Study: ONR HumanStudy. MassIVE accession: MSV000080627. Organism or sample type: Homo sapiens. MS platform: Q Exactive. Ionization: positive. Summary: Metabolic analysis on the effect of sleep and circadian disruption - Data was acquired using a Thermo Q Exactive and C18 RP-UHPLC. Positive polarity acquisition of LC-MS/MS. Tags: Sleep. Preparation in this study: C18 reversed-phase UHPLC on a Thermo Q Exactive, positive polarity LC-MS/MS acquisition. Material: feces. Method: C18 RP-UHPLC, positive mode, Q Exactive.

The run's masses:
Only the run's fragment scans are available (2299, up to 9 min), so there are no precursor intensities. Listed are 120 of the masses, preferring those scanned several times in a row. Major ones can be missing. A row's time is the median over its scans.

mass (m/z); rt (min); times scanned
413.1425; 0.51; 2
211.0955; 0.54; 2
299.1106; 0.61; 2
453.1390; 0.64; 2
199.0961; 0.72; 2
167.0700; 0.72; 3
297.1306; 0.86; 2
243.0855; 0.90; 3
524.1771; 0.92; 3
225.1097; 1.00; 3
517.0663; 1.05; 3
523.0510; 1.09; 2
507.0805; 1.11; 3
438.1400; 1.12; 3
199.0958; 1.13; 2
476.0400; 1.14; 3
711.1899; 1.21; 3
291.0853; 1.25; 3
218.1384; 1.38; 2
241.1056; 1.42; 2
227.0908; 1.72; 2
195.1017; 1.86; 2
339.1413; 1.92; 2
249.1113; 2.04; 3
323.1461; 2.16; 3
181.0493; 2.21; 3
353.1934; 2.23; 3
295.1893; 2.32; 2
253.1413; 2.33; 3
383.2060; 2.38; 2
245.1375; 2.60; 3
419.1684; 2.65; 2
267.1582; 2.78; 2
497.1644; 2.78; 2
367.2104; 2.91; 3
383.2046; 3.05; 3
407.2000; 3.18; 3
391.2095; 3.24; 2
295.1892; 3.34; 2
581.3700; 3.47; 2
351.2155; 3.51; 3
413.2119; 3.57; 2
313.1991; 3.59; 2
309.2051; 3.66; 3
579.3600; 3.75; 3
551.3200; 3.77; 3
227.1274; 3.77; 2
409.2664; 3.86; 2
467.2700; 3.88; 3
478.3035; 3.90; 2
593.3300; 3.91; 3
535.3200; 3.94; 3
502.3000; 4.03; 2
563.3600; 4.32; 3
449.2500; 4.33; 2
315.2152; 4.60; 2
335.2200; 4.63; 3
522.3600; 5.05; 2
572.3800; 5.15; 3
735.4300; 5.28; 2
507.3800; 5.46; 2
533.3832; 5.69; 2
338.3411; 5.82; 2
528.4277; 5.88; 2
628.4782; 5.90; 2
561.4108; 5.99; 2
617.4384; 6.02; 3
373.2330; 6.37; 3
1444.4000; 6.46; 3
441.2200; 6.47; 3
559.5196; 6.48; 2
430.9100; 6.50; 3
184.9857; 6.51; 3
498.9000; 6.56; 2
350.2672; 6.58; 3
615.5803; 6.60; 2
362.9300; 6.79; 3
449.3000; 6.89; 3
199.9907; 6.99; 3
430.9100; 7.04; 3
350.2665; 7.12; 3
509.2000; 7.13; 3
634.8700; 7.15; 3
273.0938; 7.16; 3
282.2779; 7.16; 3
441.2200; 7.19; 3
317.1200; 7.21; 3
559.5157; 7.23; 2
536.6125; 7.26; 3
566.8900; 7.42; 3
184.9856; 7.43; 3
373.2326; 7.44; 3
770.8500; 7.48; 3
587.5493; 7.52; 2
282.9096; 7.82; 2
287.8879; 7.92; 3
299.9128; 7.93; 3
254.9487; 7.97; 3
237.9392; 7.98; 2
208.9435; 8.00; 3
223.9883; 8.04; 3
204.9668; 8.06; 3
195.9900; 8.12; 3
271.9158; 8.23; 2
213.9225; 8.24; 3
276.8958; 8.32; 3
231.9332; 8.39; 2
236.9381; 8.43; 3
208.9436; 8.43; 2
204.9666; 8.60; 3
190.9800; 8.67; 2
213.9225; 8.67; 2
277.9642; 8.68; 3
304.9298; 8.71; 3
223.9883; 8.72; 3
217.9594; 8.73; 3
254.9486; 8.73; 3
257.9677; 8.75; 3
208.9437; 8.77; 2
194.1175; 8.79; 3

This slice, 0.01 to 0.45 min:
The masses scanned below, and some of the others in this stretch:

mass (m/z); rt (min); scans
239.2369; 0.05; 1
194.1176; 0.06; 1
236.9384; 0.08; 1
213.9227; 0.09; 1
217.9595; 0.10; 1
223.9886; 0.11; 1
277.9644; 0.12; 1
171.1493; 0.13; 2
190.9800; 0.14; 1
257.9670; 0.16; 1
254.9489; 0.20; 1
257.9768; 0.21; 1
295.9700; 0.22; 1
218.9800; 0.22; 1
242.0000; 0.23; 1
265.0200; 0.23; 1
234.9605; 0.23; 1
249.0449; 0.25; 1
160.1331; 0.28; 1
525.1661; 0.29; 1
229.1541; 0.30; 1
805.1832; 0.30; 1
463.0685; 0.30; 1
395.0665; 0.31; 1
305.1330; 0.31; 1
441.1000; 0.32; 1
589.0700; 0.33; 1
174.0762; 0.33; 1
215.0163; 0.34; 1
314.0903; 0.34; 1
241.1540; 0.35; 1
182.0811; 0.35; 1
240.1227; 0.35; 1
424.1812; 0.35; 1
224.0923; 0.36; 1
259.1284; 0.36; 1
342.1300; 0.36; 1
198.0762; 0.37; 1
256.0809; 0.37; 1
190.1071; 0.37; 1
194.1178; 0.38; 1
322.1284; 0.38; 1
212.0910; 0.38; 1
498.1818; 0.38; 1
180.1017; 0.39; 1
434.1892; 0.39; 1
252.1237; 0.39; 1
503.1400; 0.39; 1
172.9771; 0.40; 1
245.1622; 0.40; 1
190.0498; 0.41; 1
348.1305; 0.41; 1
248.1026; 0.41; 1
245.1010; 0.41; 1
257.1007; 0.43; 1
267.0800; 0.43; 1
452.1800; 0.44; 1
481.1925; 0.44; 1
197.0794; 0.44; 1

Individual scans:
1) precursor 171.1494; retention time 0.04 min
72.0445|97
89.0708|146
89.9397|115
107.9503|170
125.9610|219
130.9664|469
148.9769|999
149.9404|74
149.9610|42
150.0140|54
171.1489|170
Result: Tentative composition C9H19N2O+. Some main peaks are unassigned, so the spectrum may be mixed.

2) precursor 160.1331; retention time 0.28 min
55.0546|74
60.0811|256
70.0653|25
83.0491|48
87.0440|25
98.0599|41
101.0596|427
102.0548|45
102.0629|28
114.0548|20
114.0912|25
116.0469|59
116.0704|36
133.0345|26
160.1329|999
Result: Ion formula C8H18NO2+; adduct and structure open.
Annotated peaks: 55.0546 C4H7+ loss of C4H11NO2; 60.0811 C3H10N+ loss of C5H8O2; 70.0653 C4H8N+ loss of C4H10O2; 83.0491 C5H7O+; 87.0440 C4H7O2+ loss of C4H11N; 98.0599 C5H8NO+; 101.0596 C5H9O2+ loss of C3H9N; 102.0548 C4H8NO2+ loss of C4H10; 114.0912 C6H12NO+ loss of C2H6O; 116.0704 C5H10NO2+ loss of C3H8; 160.1329 precursor

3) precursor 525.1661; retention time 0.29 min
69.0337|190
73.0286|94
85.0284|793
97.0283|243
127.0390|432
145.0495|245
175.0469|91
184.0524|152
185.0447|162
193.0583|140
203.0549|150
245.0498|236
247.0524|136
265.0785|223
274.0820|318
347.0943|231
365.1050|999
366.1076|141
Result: Small ions: 85.0284 C4H5O2+, 73.0286 C3H5O2+.

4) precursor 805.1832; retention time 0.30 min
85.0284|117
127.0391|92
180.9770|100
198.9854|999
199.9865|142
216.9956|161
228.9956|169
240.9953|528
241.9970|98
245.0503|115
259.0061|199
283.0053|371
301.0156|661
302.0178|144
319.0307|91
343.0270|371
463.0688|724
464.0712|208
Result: Small ions: 85.0284 C4H5O2+.

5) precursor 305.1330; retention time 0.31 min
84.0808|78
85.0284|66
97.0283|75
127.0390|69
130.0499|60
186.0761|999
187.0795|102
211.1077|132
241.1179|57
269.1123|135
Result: Ion C12H21N2O7+, likely [M+H]+ of C12H20N2O7; structure open. Class: Carboxylic acids and derivatives.
Annotated peaks: 84.0808 C5H10N+; 85.0284 C4H5O2+; 97.0283 C5H5O2+; 127.0390 C6H7O3+ loss of C6H14N2O4; 130.0499 C5H8NO3+ loss of C7H13NO4; 186.0761 C8H12NO4+ loss of C4H9NO3; 211.1077 C10H15N2O3+ loss of C2H6O4; 241.1179 C11H17N2O4+ loss of CH2O2 + H2O; 269.1123 C12H17N2O5+ loss of 2 H2O

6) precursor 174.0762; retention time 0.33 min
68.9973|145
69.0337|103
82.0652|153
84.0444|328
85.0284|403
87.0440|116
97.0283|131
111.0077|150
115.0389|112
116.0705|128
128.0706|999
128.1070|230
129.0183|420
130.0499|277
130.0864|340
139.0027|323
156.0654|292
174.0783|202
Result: Ion C7H12NO4+, likely [M+H]+ of C7H11NO4; structure open.
Annotated peaks: 68.9973 C3HO2+ loss of C4H11NO2; 69.0337 C4H5O+ loss of C3H7NO3; 82.0652 C5H8N+ loss of C2H4O4; 84.0444 C4H6NO+ loss of C3H6O3; 85.0284 C4H5O2+ loss of C3H7NO2; 87.0440 C4H7O2+ loss of C3H5NO2; 97.0283 C5H5O2+ loss of C2H7NO2; 111.0077 C5H3O3+; 115.0389 C5H7O3+ loss of C2H5NO; 116.0705 C5H10NO2+ loss of C2H2O2; 128.0706 C6H10NO2+ loss of CH2O2; 129.0183 C5H5O4+ loss of C2H7N; 130.0499 C5H8NO3+ loss of C2H4O; 130.0864 C6H12NO2+ loss of CO2; 156.0654 C7H10NO3+ loss of H2O

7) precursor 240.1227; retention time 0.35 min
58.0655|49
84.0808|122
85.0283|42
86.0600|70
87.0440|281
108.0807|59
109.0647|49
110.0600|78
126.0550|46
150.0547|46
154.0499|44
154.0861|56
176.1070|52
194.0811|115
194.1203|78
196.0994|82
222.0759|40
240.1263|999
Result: Neutral losses: C2H6O to 194.0811, CH2O2 + H2O to 176.1070, C5H8O4 to 108.0807. Tentative formulas, best first: C12H18NO4+ 0.90. The first would be C12H17NO4 as [M+H]+. Under C12H18NO4+: assigned ions: 194.0811 C10H12NO3+, 176.1070 C11H14NO+, 154.0861 C8H12NO2+, 154.0499 C7H8NO3+, 150.0547 C8H8NO2+, 126.0550 C6H8NO2+, 110.0600 C6H8NO+, 109.0647 C7H9O+, 108.0807 C7H10N+, 87.0440 C4H7O2+, 86.0600 C4H8NO+, 85.0283 C4H5O2+, 84.0808 C5H10N+, 58.0655 C3H8N+.

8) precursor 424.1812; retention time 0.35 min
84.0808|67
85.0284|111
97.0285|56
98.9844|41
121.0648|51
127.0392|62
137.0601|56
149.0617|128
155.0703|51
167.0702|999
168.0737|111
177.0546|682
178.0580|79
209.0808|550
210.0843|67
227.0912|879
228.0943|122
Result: Ion C17H30NO11+, likely [M+NH4]+ of C17H26O11; structure open.
Structure candidates for C17H26O11 [M+NH4]+, most likely first: 15% COc1cc(C(O)C(O)CO)cc(OC)c1OC1OC(CO)C(O)C(O)C1O; 13% COc1cc(C(O)C(CO)OC2OC(CO)C(O)C(O)C2O)cc(OC)c1O; 12% COc1cc(C(OC2OC(CO)C(O)C(O)C2O)C(O)CO)cc(OC)c1O; 3% COc1cc(C(O)C(O)COC2OC(CO)C(O)C(O)C2O)cc(OC)c1O; 57% other
Annotated peaks: 85.0284 C4H5O2+; 97.0285 C5H5O2+; 121.0648 C8H9O+; 127.0392 C6H7O3+; 137.0601 C8H9O2+; 155.0703 C8H11O3+; 167.0702 C9H11O3+; 177.0546 C10H9O3+; 209.0808 C11H13O4+; 227.0912 C11H15O5+ loss of C6H15NO6

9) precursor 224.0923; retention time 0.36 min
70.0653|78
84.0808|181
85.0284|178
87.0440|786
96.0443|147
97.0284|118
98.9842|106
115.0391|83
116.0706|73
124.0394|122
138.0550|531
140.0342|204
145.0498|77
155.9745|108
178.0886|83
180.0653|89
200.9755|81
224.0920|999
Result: Tentative composition C11H14NO4+.
Annotated peaks: 70.0653 C4H8N+ loss of C7H6O4; 84.0808 C5H10N+ loss of C6H4O4; 85.0284 C4H5O2+ loss of C7H9NO2; 87.0440 C4H7O2+ loss of C7H7NO2; 96.0443 C5H6NO+ loss of C6H8O3; 97.0284 C5H5O2+ loss of C6H9NO2; 115.0391 C5H7O3+ loss of C6H7NO; 116.0706 C5H10NO2+ loss of C6H4O2; 124.0394 C6H6NO2+ loss of C5H8O2; 138.0550 C7H8NO2+ loss of C4H6O2; 140.0342 C6H6NO3+ loss of C5H8O; 145.0498 C6H9O4+ loss of C5H5N; 180.0653 C9H10NO3+ loss of C2H4O; 224.0920 precursor

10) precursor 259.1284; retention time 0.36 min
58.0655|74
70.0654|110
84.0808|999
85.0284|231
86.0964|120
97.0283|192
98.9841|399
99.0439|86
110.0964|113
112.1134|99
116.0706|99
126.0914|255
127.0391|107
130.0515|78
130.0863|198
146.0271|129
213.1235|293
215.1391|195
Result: Ion C11H19N2O5+, likely [M+H]+ of C11H18N2O5; structure open. Class: Carboxylic acids and derivatives.
Annotated peaks: 58.0655 C3H8N+; 70.0654 C4H8N+ loss of C7H11NO5; 84.0808 C5H10N+ loss of C6H9NO5; 85.0284 C4H5O2+ loss of C7H14N2O3; 86.0964 C5H12N+ loss of C6H7NO5; 97.0283 C5H5O2+ loss of C6H14N2O3; 99.0439 C5H7O2+ loss of C6H12N2O3; 110.0964 C7H12N+ loss of C4H7NO5; 116.0706 C5H10NO2+ loss of C6H9NO3; 126.0914 C7H12NO+ loss of C4H7NO4; 127.0391 C6H7O3+ loss of C5H12N2O2; 130.0863 C6H12NO2+ loss of C5H7NO3; 213.1235 C10H17N2O3+ loss of CH2O2; 215.1391 C10H19N2O3+ loss of CO2

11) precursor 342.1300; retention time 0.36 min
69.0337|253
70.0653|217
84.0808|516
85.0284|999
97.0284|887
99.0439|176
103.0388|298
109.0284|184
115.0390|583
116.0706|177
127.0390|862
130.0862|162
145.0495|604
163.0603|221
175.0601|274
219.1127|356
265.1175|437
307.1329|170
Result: Small ions: 116.0706 C5H10NO2+, 115.0390 C5H7O3+, 103.0388 C4H7O3+, 85.0284 C4H5O2+, 84.0808 C5H10N+, 70.0653 C4H8N+. Often a marker: 84.0808 (lysine or pipecolate immonium), 70.0653 (proline immonium); isomers are possible. Tentative formulas, best first: C12H25NO8P+ 0.29; C14H20N3O7+ 0.23.

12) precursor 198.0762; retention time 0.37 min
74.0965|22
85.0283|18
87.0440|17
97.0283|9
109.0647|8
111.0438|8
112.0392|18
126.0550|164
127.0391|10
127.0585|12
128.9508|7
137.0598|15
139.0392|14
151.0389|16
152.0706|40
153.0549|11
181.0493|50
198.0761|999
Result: Ion formula C9H12NO4+; adduct and structure open.
Annotated peaks: 85.0283 C4H5O2+ loss of C5H7NO2; 87.0440 C4H7O2+ loss of C5H5NO2; 97.0283 C5H5O2+ loss of C4H7NO2; 109.0647 C7H9O+ loss of C2H3NO3; 111.0438 C6H7O2+ loss of C3H5NO2; 112.0392 C5H6NO2+ loss of C4H6O2; 126.0550 C6H8NO2+ loss of C3H4O2; 127.0391 C6H7O3+ loss of C3H5NO; 137.0598 C8H9O2+ loss of CH3NO2; 139.0392 C7H7O3+ loss of C2H5NO; 151.0389 C8H7O3+ loss of CH5NO; 152.0706 C8H10NO2+ loss of CH2O2; 153.0549 C8H9O3+ loss of CH3NO; 181.0493 C9H9O4+ loss of NH3; 198.0761 precursor

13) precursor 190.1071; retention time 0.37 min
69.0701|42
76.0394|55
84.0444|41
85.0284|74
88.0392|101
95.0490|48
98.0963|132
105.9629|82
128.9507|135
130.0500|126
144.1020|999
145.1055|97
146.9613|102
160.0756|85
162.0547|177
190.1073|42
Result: Ion formula C8H16NO4+; adduct and structure open. Class: Carboxylic acids and derivatives.
Annotated peaks: 69.0701 C5H9+ loss of C3H7NO4; 76.0394 C2H6NO2+ loss of C6H10O2; 84.0444 C4H6NO+ loss of C4H10O3; 85.0284 C4H5O2+ loss of C4H11NO2; 88.0392 C3H6NO2+ loss of C5H10O2; 95.0490 C6H7O+; 98.0963 C6H12N+ loss of C2H4O4; 130.0500 C5H8NO3+ loss of C3H8O; 144.1020 C7H14NO2+ loss of CH2O2; 190.1073 precursor

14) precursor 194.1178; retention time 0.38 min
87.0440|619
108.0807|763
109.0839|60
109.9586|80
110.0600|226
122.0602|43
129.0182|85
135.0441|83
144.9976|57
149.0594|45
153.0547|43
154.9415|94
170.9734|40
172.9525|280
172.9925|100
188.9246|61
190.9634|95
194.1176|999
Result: Tentative composition C11H16NO2+.
Annotated peaks: 87.0440 C4H7O2+ loss of C7H9N; 108.0807 C7H10N+ loss of C4H6O2; 110.0600 C6H8NO+ loss of C5H8O; 122.0602 C7H8NO+ loss of C4H8O; 135.0441 C8H7O2+ loss of C3H9N; 149.0594 C9H9O2+ loss of C2H7N; 194.1176 precursor

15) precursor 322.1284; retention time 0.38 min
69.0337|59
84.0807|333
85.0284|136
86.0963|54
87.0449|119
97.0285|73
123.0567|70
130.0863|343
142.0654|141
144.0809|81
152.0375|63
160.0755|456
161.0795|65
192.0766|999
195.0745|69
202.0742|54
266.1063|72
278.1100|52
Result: Neutral losses: C6H10O5 to 160.0755, C6H12O6 to 142.0654. Small ions: 144.0809 C10H10N+, 142.0654 C10H8N+, 87.0449 C4H7O2+, 86.0963 C5H12N+, 85.0284 C4H5O2+, 84.0807 C5H10N+. Often a marker: 84.0807 (lysine or pipecolate immonium); isomers are possible.

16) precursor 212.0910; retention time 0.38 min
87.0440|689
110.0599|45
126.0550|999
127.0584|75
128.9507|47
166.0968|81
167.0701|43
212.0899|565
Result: Ion C10H14NO4+, likely [M+H]+ of C10H13NO4; structure open.
Structure candidates for C10H13NO4 [M+H]+, most likely first: 12% 4-(3-hydroxy-2-methyl-4-oxo-1-pyridinyl)butanoic acid, Cc1c(O)c(=O)ccn1CCCC(=O)O; 4% 4-[5-hydroxy-2-(hydroxymethyl)pyridin-1-ium-1-yl]butanoate, O=C([O-])CCC[n+]1cc(O)ccc1CO; 84% other
Annotated peaks: 87.0440 C4H7O2+ loss of C6H7NO2; 110.0599 C6H8NO+ loss of C4H6O3; 126.0550 C6H8NO2+ loss of C4H6O2; 167.0701 C9H11O3+ loss of CH3NO; 212.0899 precursor

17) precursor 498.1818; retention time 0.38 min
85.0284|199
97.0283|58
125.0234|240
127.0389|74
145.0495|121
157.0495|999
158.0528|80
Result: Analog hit: Orcinol gentiobioside | Cc1cc(O)cc(OC2OC(COC3OC(CO)C(O)C(O)C3O)C(O)C(O)C2O)c1 | [M+NH4]+ | delta +31.9898 | +O2. 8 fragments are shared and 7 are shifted. Formula C19H28O14, [M+NH4]+. Suggests two more oxygens. The link is tentative.
Annotated peaks: 85.0284 C4H5O2+; 97.0283 C5H5O2+; 127.0389 C6H7O3+; 145.0495 C6H9O4+; 157.0495 C7H9O4+

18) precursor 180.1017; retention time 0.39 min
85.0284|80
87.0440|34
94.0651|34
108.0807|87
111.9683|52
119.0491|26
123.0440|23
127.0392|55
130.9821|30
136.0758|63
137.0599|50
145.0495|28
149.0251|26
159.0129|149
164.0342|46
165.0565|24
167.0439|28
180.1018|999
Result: Small ions: 108.0807 C7H10N+, 94.0651 C6H8N+, 87.0440 C4H7O2+, 85.0284 C4H5O2+.

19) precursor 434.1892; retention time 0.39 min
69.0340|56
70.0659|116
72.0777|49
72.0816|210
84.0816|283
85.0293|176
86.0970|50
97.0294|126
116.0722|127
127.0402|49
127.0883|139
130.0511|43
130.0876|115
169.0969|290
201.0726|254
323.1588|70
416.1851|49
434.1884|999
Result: Small ions: 97.0294 C5H5O2+, 86.0970 C5H12N+, 85.0293 C4H5O2+, 84.0816 C5H10N+, 72.0816 C4H10N+, 70.0659 C4H8N+, 69.0340 C4H5O+. Often a marker: 86.0970 (leucine or isoleucine immonium), 84.0816 (lysine or pipecolate immonium), 70.0659 (proline immonium); isomers are possible.

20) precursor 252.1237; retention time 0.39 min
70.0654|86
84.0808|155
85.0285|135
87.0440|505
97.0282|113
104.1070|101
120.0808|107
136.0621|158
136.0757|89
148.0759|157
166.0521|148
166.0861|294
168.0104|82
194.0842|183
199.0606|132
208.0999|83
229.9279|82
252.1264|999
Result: Neutral losses: C5H8O4 to 120.0808. Small ions: 120.0808 C8H10N+, 104.1070 C5H14NO+, 87.0440 C4H7O2+, 85.0285 C4H5O2+, 84.0808 C5H10N+, 70.0654 C4H8N+. Often a marker: 120.0808 (phenylalanine immonium), 104.1070 (choline), 84.0808 (lysine or pipecolate immonium); isomers are possible.

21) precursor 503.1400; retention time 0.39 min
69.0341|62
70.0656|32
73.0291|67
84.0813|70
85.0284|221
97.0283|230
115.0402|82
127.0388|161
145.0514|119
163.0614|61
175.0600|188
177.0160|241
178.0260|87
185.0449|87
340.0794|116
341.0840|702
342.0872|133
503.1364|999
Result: Appears at about the same time as scan 17, and the two masses fit one molecule, C19H28O14, as [M+NH4]+ there and [M+Na]+ here. That would make the ion C19H28NaO14+.
Annotated peaks: 69.0341 C4H5O+; 73.0291 C3H5O2+; 85.0284 C4H5O2+; 97.0283 C5H5O2+; 127.0388 C6H7O3+; 175.0600 C7H11O5+; 177.0160 C7H6NaO4+; 178.0260 C9H6O4+•; 185.0449 C8H9O5+; 341.0840 C13H18NaO9+ loss of C6H10O5; 503.1364 precursor

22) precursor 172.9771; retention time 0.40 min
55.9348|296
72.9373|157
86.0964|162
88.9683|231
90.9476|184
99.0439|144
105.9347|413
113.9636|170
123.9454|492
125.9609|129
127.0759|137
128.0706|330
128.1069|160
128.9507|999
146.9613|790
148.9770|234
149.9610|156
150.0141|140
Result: Likely inorganic or metal-containing ion.

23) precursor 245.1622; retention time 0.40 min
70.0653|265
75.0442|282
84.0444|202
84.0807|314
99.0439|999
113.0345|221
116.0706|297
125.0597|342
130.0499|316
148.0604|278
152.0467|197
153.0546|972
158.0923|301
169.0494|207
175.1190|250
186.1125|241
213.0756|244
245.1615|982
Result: Tentative composition C10H21N4O3+. This scan alone may not settle the call.
Annotated peaks: 70.0653 C4H8N+ loss of C6H13N3O3; 75.0442 C3H7O2+ loss of C7H14N4O; 84.0444 C4H6NO+ loss of C6H15N3O2; 84.0807 C5H10N+ loss of C5H11N3O3; 99.0439 C5H7O2+ loss of C5H14N4O; 113.0345 C4H5N2O2+ loss of C6H16N2O; 116.0706 C5H10NO2+ loss of C5H11N3O; 125.0597 C7H9O2+ loss of C3H12N4O; 130.0499 C5H8NO3+ loss of C5H13N3; 158.0923 C6H12N3O2+ loss of C4H9NO; 175.1190 C6H15N4O2+ loss of C4H6O; 186.1125 C9H16NO3+ loss of CH5N3; 245.1615 precursor

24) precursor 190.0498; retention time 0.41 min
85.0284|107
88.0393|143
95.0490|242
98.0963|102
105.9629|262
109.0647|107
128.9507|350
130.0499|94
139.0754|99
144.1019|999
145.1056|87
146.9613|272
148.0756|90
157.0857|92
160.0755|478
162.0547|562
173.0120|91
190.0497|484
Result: Ion C10H8NO3+, likely [M+H]+ of C10H7NO3; structure open. Some main peaks are unassigned, so the spectrum may be mixed.

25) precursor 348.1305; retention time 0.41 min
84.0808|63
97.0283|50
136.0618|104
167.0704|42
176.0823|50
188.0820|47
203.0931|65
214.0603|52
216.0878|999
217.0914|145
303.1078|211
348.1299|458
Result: Likely Kinetin Riboside, OCC1OC(n2cnc3c(NCc4ccco4)ncnc32)C(O)C1O or a close isomer (C15H17N5O5, [M+H]+).
Structure candidates for C15H17N5O5 [M+H]+, most likely first: 37% Kinetin Riboside, OCC1OC(n2cnc3c(NCc4ccco4)ncnc32)C(O)C1O; 63% other
Annotated peaks: 84.0808 C5H10N+; 97.0283 C5H5O2+; 136.0618 C5H6N5+; 167.0704 C9H11O3+ loss of C6H7N5O2; 176.0823 C9H10N3O+ loss of C6H8N2O4; 188.0820 C10H10N3O+ loss of C5H8N2O4; 203.0931 C10H11N4O+ loss of C5H7NO4; 214.0603 C11H8N3O2+ loss of C4H10N2O3; 216.0878 C10H10N5O+ loss of C5H8O4; 303.1078 C14H15N4O4+ loss of CH3NO; 348.1299 precursor

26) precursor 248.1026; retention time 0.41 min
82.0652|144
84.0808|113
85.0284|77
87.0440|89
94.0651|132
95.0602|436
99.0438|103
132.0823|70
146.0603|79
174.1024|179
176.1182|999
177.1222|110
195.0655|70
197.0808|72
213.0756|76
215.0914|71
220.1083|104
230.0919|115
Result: Ion formula C12H14N3O3+; adduct and structure open. Class: Carboxylic acids and derivatives.
Annotated peaks: 82.0652 C5H8N+ loss of C7H6N2O3; 84.0808 C5H10N+ loss of C7H4N2O3; 85.0284 C4H5O2+ loss of C8H9N3O; 87.0440 C4H7O2+ loss of C8H7N3O; 94.0651 C6H8N+ loss of C6H6N2O3; 95.0602 C5H7N2+ loss of C7H7NO3; 99.0438 C5H7O2+ loss of C7H7N3O; 146.0603 C9H8NO+ loss of C3H6N2O2; 174.1024 C10H12N3+ loss of C2H2O3; 176.1182 C10H14N3+ loss of C2O3; 220.1083 C11H14N3O2+ loss of CO; 230.0919 C12H12N3O2+ loss of H2O

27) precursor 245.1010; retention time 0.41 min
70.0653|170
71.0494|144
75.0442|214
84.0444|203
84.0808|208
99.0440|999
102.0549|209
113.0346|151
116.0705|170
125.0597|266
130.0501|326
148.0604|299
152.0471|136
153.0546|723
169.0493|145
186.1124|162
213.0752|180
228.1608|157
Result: Neutral losses: CH4O to 213.0752, C6H10O4 to 99.0440. Small ions: 116.0705 C5H10NO2+, 102.0549 C4H8NO2+, 84.0808 C5H10N+, 84.0444 C4H6NO+, 75.0442 C3H7O2+, 70.0653 C4H8N+. Often a marker: 84.0808 (lysine or pipecolate immonium), 84.0444 (glutamate or glutamine fragment), 70.0653 (proline immonium); isomers are possible.

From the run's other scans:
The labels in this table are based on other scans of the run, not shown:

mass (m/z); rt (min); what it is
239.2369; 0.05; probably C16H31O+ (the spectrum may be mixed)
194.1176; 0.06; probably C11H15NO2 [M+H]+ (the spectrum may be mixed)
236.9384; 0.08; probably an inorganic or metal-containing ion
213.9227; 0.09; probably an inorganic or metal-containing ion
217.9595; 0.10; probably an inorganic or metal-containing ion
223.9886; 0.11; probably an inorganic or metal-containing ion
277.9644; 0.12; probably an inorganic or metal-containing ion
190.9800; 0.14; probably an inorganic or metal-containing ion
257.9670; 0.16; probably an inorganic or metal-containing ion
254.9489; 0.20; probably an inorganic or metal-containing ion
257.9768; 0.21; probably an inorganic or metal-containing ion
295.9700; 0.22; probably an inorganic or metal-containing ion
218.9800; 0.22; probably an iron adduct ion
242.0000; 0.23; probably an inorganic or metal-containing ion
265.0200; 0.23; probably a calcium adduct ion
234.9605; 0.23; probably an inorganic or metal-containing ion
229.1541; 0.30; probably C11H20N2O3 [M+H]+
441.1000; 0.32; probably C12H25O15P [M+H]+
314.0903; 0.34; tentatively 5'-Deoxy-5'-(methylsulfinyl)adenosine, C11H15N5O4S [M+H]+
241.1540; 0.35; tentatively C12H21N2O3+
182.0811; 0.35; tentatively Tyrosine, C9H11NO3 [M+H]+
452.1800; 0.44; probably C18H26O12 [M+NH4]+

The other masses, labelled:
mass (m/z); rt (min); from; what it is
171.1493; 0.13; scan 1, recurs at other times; tentatively C9H19N2O+ (the spectrum may be mixed) (perhaps background, or a peak's tail)
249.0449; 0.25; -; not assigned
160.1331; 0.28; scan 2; C8H18NO2+
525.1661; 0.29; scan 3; not assigned
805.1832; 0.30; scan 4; not assigned
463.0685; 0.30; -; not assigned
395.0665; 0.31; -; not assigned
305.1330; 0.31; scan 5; probably C12H20N2O7 [M+H]+
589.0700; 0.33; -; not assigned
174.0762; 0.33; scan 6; probably C7H11NO4 [M+H]+
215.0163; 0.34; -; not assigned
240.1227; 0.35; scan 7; not assigned
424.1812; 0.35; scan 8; probably C17H26O11 [M+NH4]+
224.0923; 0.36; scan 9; tentatively C11H14NO4+
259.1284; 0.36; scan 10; probably C11H18N2O5 [M+H]+
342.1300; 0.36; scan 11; not assigned
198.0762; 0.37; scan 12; C9H12NO4+
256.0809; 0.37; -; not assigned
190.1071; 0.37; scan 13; C8H16NO4+
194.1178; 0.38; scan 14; tentatively C11H16NO2+
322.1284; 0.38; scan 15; not assigned
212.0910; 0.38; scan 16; probably C10H13NO4 [M+H]+
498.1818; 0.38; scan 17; probably C19H28O14 [M+NH4]+
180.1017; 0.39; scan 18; not assigned
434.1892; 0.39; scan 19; not assigned
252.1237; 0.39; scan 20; not assigned
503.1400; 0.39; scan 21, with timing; probably [M+Na]+ of the molecule that gives 498.1818 (C19H28O14)
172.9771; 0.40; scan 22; probably an inorganic or metal-containing ion
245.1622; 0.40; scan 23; tentatively C10H21N4O3+
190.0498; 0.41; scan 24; probably C10H7NO3 [M+H]+ (the spectrum may be mixed)
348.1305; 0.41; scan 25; likely Kinetin Riboside or an isomer, C15H17N5O5 [M+H]+
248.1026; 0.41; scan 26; C12H14N3O3+
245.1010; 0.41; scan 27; not assigned
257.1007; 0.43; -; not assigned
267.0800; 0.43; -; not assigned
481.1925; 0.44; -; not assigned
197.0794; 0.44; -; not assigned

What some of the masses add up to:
- At 0.38 min, 2 masses probably come from one molecule, C19H28O14: 498.1818 [M+NH4]+ and 503.1400 [M+Na]+.